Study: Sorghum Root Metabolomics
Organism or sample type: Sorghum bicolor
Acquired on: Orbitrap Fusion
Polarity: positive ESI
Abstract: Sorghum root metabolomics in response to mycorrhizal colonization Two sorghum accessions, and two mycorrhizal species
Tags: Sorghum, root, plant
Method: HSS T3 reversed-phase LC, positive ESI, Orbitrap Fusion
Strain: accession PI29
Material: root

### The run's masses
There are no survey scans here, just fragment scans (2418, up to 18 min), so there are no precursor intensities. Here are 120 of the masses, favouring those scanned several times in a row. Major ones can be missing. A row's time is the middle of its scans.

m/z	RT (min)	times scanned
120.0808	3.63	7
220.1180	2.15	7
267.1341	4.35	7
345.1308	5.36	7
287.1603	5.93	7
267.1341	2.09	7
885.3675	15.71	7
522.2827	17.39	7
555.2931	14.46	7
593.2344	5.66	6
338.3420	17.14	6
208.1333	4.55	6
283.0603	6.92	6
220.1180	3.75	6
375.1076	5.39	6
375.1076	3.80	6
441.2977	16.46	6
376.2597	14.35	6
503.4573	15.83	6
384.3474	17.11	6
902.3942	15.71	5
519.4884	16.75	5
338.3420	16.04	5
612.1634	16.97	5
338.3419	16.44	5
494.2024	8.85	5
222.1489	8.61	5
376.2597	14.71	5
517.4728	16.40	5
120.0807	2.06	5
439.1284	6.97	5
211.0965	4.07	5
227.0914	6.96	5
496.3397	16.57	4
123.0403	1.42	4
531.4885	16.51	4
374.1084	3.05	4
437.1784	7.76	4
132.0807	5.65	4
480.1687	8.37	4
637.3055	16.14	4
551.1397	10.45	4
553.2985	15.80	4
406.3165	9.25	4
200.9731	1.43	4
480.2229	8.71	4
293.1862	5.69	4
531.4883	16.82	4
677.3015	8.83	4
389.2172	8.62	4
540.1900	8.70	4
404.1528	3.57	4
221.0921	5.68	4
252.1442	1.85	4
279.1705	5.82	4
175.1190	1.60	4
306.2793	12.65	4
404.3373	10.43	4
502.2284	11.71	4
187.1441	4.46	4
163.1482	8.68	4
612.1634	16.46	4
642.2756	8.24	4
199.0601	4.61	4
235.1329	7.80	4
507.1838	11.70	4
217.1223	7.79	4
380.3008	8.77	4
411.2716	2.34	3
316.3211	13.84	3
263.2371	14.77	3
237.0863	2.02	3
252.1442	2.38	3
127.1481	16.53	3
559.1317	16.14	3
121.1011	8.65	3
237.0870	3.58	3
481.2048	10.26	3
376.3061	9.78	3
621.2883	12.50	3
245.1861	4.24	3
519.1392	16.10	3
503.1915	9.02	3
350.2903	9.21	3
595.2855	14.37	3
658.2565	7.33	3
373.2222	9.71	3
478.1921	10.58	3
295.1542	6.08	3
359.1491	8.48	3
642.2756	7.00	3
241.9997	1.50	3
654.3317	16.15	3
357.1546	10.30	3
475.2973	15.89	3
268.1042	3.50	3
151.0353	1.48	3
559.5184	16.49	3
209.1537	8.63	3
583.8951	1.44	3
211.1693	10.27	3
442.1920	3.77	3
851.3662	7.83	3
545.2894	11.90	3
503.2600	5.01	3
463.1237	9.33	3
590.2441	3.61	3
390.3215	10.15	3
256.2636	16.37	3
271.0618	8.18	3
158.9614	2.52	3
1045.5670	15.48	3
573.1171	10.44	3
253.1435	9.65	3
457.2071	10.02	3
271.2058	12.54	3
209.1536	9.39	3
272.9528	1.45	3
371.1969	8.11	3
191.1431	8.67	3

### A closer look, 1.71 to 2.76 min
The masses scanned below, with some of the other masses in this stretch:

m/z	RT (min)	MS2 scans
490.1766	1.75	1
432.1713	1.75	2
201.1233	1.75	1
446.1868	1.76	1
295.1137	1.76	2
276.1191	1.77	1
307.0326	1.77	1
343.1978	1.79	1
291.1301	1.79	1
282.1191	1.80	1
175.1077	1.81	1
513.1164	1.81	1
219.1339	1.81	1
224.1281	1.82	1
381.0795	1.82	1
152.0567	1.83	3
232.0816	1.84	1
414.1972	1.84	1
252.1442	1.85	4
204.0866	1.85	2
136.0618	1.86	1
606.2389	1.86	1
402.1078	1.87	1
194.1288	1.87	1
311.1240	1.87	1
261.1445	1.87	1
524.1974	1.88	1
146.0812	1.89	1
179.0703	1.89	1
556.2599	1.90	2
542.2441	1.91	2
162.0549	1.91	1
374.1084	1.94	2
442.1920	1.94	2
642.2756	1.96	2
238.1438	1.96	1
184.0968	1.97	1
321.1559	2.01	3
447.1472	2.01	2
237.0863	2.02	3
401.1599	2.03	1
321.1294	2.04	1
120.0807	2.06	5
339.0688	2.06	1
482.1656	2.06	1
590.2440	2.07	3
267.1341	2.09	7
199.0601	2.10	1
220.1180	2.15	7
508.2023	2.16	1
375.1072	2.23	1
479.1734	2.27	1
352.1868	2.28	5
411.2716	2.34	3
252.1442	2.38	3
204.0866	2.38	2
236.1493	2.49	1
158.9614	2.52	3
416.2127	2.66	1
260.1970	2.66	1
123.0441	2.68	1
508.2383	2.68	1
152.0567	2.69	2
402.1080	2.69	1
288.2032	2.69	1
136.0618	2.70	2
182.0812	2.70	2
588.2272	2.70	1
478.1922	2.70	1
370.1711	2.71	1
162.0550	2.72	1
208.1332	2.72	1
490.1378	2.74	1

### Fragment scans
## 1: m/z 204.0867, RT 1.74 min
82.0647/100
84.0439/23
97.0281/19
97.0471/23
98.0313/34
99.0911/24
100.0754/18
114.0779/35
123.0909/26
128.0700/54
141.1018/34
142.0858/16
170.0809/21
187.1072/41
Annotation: Ion formula C8H14NO5+; adduct and structure open.

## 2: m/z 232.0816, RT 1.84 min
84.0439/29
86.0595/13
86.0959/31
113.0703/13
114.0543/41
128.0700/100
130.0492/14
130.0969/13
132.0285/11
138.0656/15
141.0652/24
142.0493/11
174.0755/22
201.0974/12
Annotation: Tentative composition C9H14NO6+. Estimated probability 0.70. Likely class: Carboxylic acids and derivatives.
Annotated peaks: 84.0439 = C4H6NO+; 86.0595 = C4H8NO+; 86.0959 = C5H12N+; 114.0543 = C5H8NO2+; 128.0700 = C6H10NO2+; 130.0492 = C5H8NO3+; 132.0285 = C4H6NO4+; 142.0493 = C6H8NO3+ loss of C3H6O3; 174.0755 = C7H12NO4+ loss of C2H2O2

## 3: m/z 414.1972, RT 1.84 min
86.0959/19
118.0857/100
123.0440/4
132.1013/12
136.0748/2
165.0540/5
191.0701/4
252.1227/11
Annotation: Candidate ion formulas, none certain: C16H32NO11+ 0.87. Under C16H32NO11+: fragments: 252.1227 C13H18NO4+, 191.0701 C11H11O3+, 165.0540 C9H9O3+. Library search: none.

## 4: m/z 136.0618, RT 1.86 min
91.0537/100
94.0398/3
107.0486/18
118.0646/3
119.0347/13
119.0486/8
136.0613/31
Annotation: Ion formula C5H6N5+; adduct and structure open. Much of the strong signal is not assigned to this ion.

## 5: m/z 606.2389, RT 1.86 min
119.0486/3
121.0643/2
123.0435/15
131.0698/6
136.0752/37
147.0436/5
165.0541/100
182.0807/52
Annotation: Tentative composition C26H40NO15+. Estimated probability 0.79.
Annotated peaks: 123.0435 = C7H7O2+; 131.0698 = C6H11O3+; 136.0752 = C8H10NO+; 147.0436 = C9H7O2+; 165.0541 = C9H9O3+; 182.0807 = C9H12NO3+

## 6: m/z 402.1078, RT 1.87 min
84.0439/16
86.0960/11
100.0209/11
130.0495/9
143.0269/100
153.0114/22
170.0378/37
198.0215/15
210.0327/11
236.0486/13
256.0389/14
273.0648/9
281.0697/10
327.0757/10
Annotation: Likely formula C14H19N5O7S ([M+H]+, ion C14H20N5O7S+). Estimated probability 0.85.
Annotated peaks: 84.0439 = C4H6NO+; 86.0960 = C5H12N+; 100.0209 = C4H6NS+; 130.0495 = C5H8NO3+; 143.0269 = C5H7N2OS+; 153.0114 = C6H5N2OS+; 170.0378 = C6H8N3OS+; 198.0215 = C8H8NO3S+; 210.0327 = C8H8N3O2S+; 236.0486 = C10H10N3O2S+; 256.0389 = C11H12O5S+•; 273.0648 = C9H13N4O4S+; 281.0697 = C11H13N4O3S+

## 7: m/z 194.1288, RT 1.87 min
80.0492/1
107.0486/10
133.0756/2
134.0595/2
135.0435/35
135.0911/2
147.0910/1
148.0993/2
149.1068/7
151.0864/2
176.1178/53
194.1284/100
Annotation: Ion formula C10H16N3O+; adduct and structure open. Estimated probability 0.98.
Annotated peaks: 107.0486 = C7H7O+ loss of C3H9N3; 135.0911 = C8H11N2+ loss of C2H5NO; 149.1068 = C9H13N2+ loss of CH3NO; 176.1178 = C10H14N3+ loss of H2O; 194.1284 = C10H16N3O+ precursor

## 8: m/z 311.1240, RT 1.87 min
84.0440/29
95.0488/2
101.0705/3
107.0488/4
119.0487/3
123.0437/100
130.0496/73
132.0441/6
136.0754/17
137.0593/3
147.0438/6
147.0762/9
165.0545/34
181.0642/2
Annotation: Likely formula C14H18N2O6 ([M+H]+, ion C14H19N2O6+). Estimated probability 0.98.
Ranked candidates for C14H18N2O6 [M+H]+: NC(CCC(=O)NC(CC(=O)O)c1ccc(O)cc1)C(=O)O (in silico) (14%); none of these (86%)
Annotated peaks: 84.0440 = C4H6NO+; 123.0437 = C7H7O2+; 130.0496 = C5H8NO3+; 132.0441 = C8H6NO+; 136.0754 = C8H10NO+; 147.0438 = C9H7O2+; 147.0762 = C5H11N2O3+; 165.0545 = C9H9O3+

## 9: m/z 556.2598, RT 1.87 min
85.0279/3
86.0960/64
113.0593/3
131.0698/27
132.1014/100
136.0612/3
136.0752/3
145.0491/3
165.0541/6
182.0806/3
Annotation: Tentative composition C23H42NO14+. Estimated probability 0.81.
Annotated peaks: 86.0960 = C5H12N+; 131.0698 = C6H11O3+; 132.1014 = C6H14NO2+; 165.0541 = C9H9O3+

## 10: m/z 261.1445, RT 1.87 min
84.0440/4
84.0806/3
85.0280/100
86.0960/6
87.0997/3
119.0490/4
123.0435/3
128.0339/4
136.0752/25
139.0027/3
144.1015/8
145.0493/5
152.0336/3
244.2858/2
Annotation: Likely formula C11H20N2O5 ([M+H]+, ion C11H21N2O5+). Estimated probability 0.78.
Annotated peaks: 84.0440 = C4H6NO+; 85.0280 = C4H5O2+; 86.0960 = C5H12N+; 136.0752 = C8H10NO+; 144.1015 = C7H14NO2+; 145.0493 = C6H9O4+

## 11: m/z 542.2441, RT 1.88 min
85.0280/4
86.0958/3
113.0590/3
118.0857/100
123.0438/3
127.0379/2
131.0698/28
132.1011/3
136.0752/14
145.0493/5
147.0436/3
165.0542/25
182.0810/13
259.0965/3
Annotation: Tentative composition C22H40NO14+. Estimated probability 0.53.
Annotated peaks: 118.0857 = C5H12NO2+; 131.0698 = C6H11O3+; 136.0752 = C8H10NO+; 145.0493 = C6H9O4+; 165.0542 = C9H9O3+; 182.0810 = C9H12NO3+

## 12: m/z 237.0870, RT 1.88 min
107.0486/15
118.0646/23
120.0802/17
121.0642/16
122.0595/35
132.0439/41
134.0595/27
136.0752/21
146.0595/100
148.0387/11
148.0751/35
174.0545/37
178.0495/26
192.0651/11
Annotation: Likely formula C11H12N2O4 ([M+H]+, ion C11H13N2O4+). Estimated probability 0.91.
Ranked candidates for C11H12N2O4 [M+H]+: Formylkynurenine, NC(CC(=O)c1ccccc1NC=O)C(=O)O (20%); NC(=O)CC(NC=C1C=CC=CC1=O)C(=O)O (in silico) (13%); none of these (67%)
Annotated peaks: 107.0486 = C7H7O+; 118.0646 = C8H8N+; 120.0802 = C8H10N+; 121.0642 = C8H9O+; 122.0595 = C7H8NO+; 132.0439 = C8H6NO+; 134.0595 = C8H8NO+; 136.0752 = C8H10NO+; 146.0595 = C9H8NO+ loss of C2H5NO3; 148.0387 = C8H6NO2+ loss of C3H7NO2; 148.0751 = C9H10NO+ loss of C2H3NO3; 174.0545 = C10H8NO2+ loss of CH5NO2; 178.0495 = C9H8NO3+ loss of C2H5NO; 192.0651 = C10H10NO3+ loss of CH3NO

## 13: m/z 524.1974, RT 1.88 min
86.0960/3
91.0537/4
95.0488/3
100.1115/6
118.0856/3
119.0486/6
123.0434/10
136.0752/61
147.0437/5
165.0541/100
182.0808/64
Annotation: Level 4: C21H34NO14+.
Annotated peaks: 119.0486 = C8H7O+; 123.0434 = C7H7O2+; 147.0437 = C9H7O2+; 165.0541 = C9H9O3+; 182.0808 = C9H12NO3+

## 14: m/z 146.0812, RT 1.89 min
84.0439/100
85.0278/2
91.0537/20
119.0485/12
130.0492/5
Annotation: Likely formula C6H11NO3 ([M+H]+, ion C6H12NO3+). Estimated probability 0.75.
Annotated peaks: 84.0439 = C4H6NO+ loss of C2H6O2; 130.0492 = C5H8NO3+ loss of CH4

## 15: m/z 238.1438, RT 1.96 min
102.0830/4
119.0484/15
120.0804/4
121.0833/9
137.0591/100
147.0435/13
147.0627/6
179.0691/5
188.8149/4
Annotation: Likely formula C13H20NO3 ([M]+, ion C13H20NO3+). Estimated probability 0.85.
Ranked candidates for C13H20NO3 [M]+: COC(=O)C(Cc1ccc(O)cc1)[N+](C)(C)C (in silico) (22%); none of these (78%)
Annotated peaks: 119.0484 = C8H7O+; 120.0804 = C8H10N+; 137.0591 = C8H9O2+; 179.0691 = C10H11O3+ loss of C3H9N

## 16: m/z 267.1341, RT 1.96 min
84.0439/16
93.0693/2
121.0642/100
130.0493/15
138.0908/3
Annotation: Tentatively gamma-glutamyltyramine, NC(CCC(=O)NCCc1ccc(O)cc1)C(=O)O or a related isomer (C13H18N2O4, [M+H]+). Estimated probability 0.52.
Ranked candidates for C13H18N2O4 [M+H]+: gamma-glutamyltyramine, NC(CCC(=O)NCCc1ccc(O)cc1)C(=O)O (42%); none of these (58%)
Annotated peaks: 84.0439 = C4H6NO+; 121.0642 = C8H9O+; 130.0493 = C5H8NO3+

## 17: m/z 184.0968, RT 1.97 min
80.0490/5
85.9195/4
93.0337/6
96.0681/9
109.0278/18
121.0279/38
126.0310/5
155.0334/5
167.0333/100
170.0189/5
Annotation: Tentative composition C9H14NO3+. Possibly formed in the source. Much of the strong signal is not assigned to this ion.

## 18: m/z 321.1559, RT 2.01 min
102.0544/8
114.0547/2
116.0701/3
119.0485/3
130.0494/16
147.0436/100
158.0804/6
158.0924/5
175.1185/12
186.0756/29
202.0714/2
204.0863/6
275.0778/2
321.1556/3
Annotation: Likely formula C15H20N4O4 ([M+H]+, ion C15H21N4O4+). Estimated probability 0.94.
Ranked candidates for C15H20N4O4 [M+H]+: N=C(N)NCCCC(NC(=O)C=Cc1ccc(O)cc1)C(=O)O (in silico) (11%); NC(N)=NCCCC(N)C(=O)OC(=O)C=Cc1ccc(O)cc1 (4%); N=C(NCCCC(N)C(=O)O)NC(=O)C=Cc1ccc(O)cc1 (in silico) (4%); none of these (81%)
Annotated peaks: 102.0544 = C4H8NO2+; 130.0494 = C5H8NO3+; 147.0436 = C9H7O2+; 158.0804 = C7H12NO3+; 158.0924 = C6H12N3O2+; 175.1185 = C6H15N4O2+; 186.0756 = C8H12NO4+; 321.1556 = C15H21N4O4+ precursor

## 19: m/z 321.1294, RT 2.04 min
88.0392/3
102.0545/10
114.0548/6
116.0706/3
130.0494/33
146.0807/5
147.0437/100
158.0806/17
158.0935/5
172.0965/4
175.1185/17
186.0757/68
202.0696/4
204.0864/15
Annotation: Likely formula C12H20N2O8 ([M+H]+, ion C12H21N2O8+). Estimated probability 0.89.
Ranked candidates for C12H20N2O8 [M+H]+: 3-epi-3-hydroxy-2'-deoxymugineic acid, O=C(O)C(O)CCNC(CCN1CC(O)C1C(=O)O)C(=O)O (13%); none of these (87%)
Annotated peaks: 102.0545 = C4H8NO2+; 114.0548 = C5H8NO2+; 130.0494 = C5H8NO3+; 146.0807 = C6H12NO3+; 147.0437 = C9H7O2+; 158.0806 = C7H12NO3+; 186.0757 = C8H12NO4+; 202.0696 = C8H12NO5+; 204.0864 = C8H14NO5+

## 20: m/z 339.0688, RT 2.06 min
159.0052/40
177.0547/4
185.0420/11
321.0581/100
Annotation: Likely formula C13H16O9 ([M+Na]+, ion C13H16NaO9+).

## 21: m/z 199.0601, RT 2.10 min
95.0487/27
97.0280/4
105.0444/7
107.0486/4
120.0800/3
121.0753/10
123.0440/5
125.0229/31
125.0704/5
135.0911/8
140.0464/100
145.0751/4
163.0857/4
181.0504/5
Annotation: [M+H]+ of C9H10O5, probably Syringic acid, COc1cc(C(=O)O)cc(OC)c1O. Estimated probability 0.76. Likely class: Benzene and substituted derivatives. A better scan would help confirm this.
Ranked candidates for C9H10O5 [M+H]+: Syringic acid, COc1cc(C(=O)O)cc(OC)c1O (76%); none of these (24%)
Annotated peaks: 95.0487 = C6H7O+; 123.0440 = C7H7O2+ loss of C2H4O3; 125.0229 = C6H5O3+ loss of C3H6O2; 140.0464 = C7H8O3+•

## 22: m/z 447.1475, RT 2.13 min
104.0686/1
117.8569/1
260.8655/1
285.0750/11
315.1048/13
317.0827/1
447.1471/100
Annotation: Likely formula C17H28O12 ([M+Na]+, ion C17H28NaO12+). This ion alone may not settle the call. Estimated probability 0.91.
Annotated peaks: 315.1048 = C12H20NaO8+; 317.0827 = C11H18NaO9+; 447.1471 = C17H28NaO12+ precursor

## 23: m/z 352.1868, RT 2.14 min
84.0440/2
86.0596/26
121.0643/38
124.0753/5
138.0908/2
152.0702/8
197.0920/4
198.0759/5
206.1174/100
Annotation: Likely formula C17H25N3O5 ([M+H]+, ion C17H26N3O5+). Estimated probability 0.99.
Ranked candidates for C17H25N3O5 [M+H]+: NC(CCC(=O)NCCCC(=O)NCCc1ccc(O)cc1)C(=O)O (in silico) (22%); none of these (78%)
Annotated peaks: 86.0596 = C4H8NO+; 121.0643 = C8H9O+; 124.0753 = C7H10NO+; 152.0702 = C8H10NO2+; 198.0759 = C9H12NO4+; 206.1174 = C12H16NO2+

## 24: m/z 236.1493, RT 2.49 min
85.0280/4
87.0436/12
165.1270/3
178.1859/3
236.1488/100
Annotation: Tentative composition C10H22NO5+. Estimated probability 0.71.
Annotated peaks: 85.0280 = C4H5O2+; 87.0436 = C4H7O2+; 236.1488 = C10H22NO5+ precursor

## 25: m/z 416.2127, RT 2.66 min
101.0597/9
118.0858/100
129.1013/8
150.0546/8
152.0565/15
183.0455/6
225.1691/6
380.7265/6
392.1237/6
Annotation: Fragments with one fitting formula: 129.1013 C6H13N2O+, 118.0858 C5H12NO2+, 101.0597 C5H9O2+. Formula: undetermined. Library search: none.

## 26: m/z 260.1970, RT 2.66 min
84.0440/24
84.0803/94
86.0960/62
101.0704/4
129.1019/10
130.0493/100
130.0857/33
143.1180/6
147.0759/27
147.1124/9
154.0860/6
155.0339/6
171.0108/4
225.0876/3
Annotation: Likely formula C12H25N3O3 ([M+H]+, ion C12H26N3O3+). Estimated probability 0.97.
Ranked candidates for C12H25N3O3 [M+H]+: Lysyl-Isoleucine, CCC(C)C(NC(=O)C(N)CCCCN)C(=O)O (9%); isoleucyl-lysine, CCC(C)C(N)C(=O)NC(CCCCN)C(=O)O (5%); H-Lys-Leu-OH, CC(C)CC(NC(=O)C(N)CCCCN)C(=O)O (5%); 6-amino-2-(2-aminohexanoylamino)hexanoic acid, CCCCC(N)C(=O)NC(CCCCN)C(=O)O (3%); none of these (78%)
Annotated peaks: 84.0440 = C4H6NO+; 84.0803 = C5H10N+; 86.0960 = C5H12N+; 129.1019 = C6H13N2O+; 130.0493 = C5H8NO3+; 130.0857 = C6H12NO2+; 143.1180 = C7H15N2O+; 147.0759 = C5H11N2O3+; 147.1124 = C6H15N2O2+

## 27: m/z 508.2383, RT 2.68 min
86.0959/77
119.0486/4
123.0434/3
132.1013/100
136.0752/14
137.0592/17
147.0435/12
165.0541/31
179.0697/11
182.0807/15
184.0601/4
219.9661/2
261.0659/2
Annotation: Fragments with one fitting formula: 137.0592 C8H9O2+, 136.0752 C8H10NO+, 132.1013 C6H14NO2+, 86.0959 C5H12N+. Formula: undetermined. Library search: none.

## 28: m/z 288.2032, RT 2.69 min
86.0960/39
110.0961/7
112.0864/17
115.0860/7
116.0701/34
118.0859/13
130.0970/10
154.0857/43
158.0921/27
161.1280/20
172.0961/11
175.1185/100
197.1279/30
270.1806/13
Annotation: Likely formula C12H25N5O3 ([M+H]+, ion C12H26N5O3+). Estimated probability 0.99. Likely class: Carboxylic acids and derivatives.
Ranked candidates for C12H25N5O3 [M+H]+: LR dipeptide, CC(C)CC(N)C(=O)NC(CCCN=C(N)N)C(=O)O (10%); isoleucylarginine, CCC(C)C(N)C(=O)NC(CCCN=C(N)N)C(=O)O (7%); none of these (83%)
Annotated peaks: 86.0960 = C5H12N+; 110.0961 = C7H12N+; 112.0864 = C5H10N3+; 115.0860 = C5H11N2O+; 116.0701 = C5H10NO2+; 118.0859 = C5H12NO2+; 130.0970 = C5H12N3O+; 154.0857 = C8H12NO2+; 158.0921 = C6H12N3O2+; 161.1280 = C7H17N2O2+; 172.0961 = C8H14NO3+; 175.1185 = C6H15N4O2+; 197.1279 = C10H17N2O2+ loss of C2H9N3O

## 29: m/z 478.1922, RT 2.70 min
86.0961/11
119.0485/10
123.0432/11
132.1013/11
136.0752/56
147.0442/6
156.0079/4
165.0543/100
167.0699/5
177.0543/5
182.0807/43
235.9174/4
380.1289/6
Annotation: Tentative composition C20H32NO12+. Estimated probability 0.74.
Annotated peaks: 86.0961 = C5H12N+; 119.0485 = C8H7O+; 123.0432 = C7H7O2+; 132.1013 = C6H14NO2+; 136.0752 = C8H10NO+; 147.0442 = C9H7O2+; 165.0543 = C9H9O3+; 167.0699 = C9H11O3+; 177.0543 = C10H9O3+; 182.0807 = C9H12NO3+

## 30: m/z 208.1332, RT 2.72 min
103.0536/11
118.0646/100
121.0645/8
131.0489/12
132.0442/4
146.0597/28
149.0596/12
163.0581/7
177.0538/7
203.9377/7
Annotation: Ion formula C12H18NO2+; adduct and structure open. Estimated probability 0.97.
Annotated peaks: 103.0536 = C8H7+; 118.0646 = C8H8N+ loss of C4H10O2; 121.0645 = C8H9O+ loss of C4H9NO; 131.0489 = C9H7O+; 146.0597 = C9H8NO+; 149.0596 = C9H9O2+ loss of C3H9N

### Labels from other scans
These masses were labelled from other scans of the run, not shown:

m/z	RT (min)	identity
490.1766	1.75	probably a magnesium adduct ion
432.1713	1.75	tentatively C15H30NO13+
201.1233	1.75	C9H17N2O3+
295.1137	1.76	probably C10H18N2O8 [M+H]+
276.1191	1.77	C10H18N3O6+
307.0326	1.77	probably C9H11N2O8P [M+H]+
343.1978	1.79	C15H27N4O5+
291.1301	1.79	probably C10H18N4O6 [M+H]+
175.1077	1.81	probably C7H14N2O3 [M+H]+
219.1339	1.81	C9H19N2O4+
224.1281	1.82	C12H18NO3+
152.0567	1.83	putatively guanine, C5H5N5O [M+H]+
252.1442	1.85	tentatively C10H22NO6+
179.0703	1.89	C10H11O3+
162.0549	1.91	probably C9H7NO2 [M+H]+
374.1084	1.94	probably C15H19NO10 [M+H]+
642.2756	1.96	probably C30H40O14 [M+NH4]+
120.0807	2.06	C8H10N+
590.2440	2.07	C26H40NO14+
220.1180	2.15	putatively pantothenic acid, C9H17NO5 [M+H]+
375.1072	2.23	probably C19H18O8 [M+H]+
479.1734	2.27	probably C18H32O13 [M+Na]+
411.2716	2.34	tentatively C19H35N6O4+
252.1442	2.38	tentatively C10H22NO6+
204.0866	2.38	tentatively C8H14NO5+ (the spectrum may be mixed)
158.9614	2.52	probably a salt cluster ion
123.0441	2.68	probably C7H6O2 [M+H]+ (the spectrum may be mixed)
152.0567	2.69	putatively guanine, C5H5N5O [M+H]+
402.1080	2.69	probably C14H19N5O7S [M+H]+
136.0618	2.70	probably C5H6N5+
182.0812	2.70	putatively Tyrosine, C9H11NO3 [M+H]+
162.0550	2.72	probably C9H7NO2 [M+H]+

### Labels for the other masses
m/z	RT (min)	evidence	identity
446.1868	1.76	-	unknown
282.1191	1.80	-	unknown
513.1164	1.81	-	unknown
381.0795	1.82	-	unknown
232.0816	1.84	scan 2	tentatively C9H14NO6+
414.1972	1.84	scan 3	unknown
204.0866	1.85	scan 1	probably C8H14NO5+
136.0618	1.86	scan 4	probably C5H6N5+ (the spectrum may be mixed)
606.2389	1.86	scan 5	tentatively C26H40NO15+
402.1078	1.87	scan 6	probably C14H19N5O7S [M+H]+
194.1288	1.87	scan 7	C10H16N3O+
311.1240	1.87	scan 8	probably C14H18N2O6 [M+H]+
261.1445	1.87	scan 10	probably C11H20N2O5 [M+H]+
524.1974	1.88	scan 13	C21H34NO14+
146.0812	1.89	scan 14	probably C6H11NO3 [M+H]+
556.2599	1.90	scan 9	tentatively C23H42NO14+
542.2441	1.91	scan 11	tentatively C22H40NO14+
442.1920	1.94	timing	probably [M+NH4]+ of the molecule that gives 447.1472 (C17H28O12)
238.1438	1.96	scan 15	probably C13H20NO3 [M]+
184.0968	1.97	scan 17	tentatively C9H14NO3+ (the spectrum may be mixed)
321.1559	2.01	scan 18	probably C15H20N4O4 [M+H]+
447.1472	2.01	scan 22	probably C17H28O12 [M+Na]+
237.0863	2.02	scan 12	probably C11H12N2O4 [M+H]+
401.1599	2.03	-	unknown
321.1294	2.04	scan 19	probably C12H20N2O8 [M+H]+
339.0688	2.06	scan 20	probably C13H16O9 [M+Na]+
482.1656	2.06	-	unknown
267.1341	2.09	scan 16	tentatively gamma-glutamyltyramine or an isomer, C13H18N2O4 [M+H]+
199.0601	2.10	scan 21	likely Syringic acid, C9H10O5 [M+H]+
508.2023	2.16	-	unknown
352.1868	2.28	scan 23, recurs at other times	probably C17H25N3O5 [M+H]+ (perhaps background, or a peak's tail)
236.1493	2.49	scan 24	tentatively C10H22NO5+
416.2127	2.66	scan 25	unknown
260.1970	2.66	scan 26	probably C12H25N3O3 [M+H]+
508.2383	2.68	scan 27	unknown
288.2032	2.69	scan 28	probably C12H25N5O3 [M+H]+
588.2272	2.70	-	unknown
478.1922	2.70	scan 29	tentatively C20H32NO12+
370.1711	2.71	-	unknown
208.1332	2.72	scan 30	C12H18NO2+
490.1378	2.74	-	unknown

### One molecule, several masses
- At 2.01 min, 2 masses probably come from one molecule, C17H28O12: 447.1472 [M+Na]+ and 442.1920 [M+NH4]+.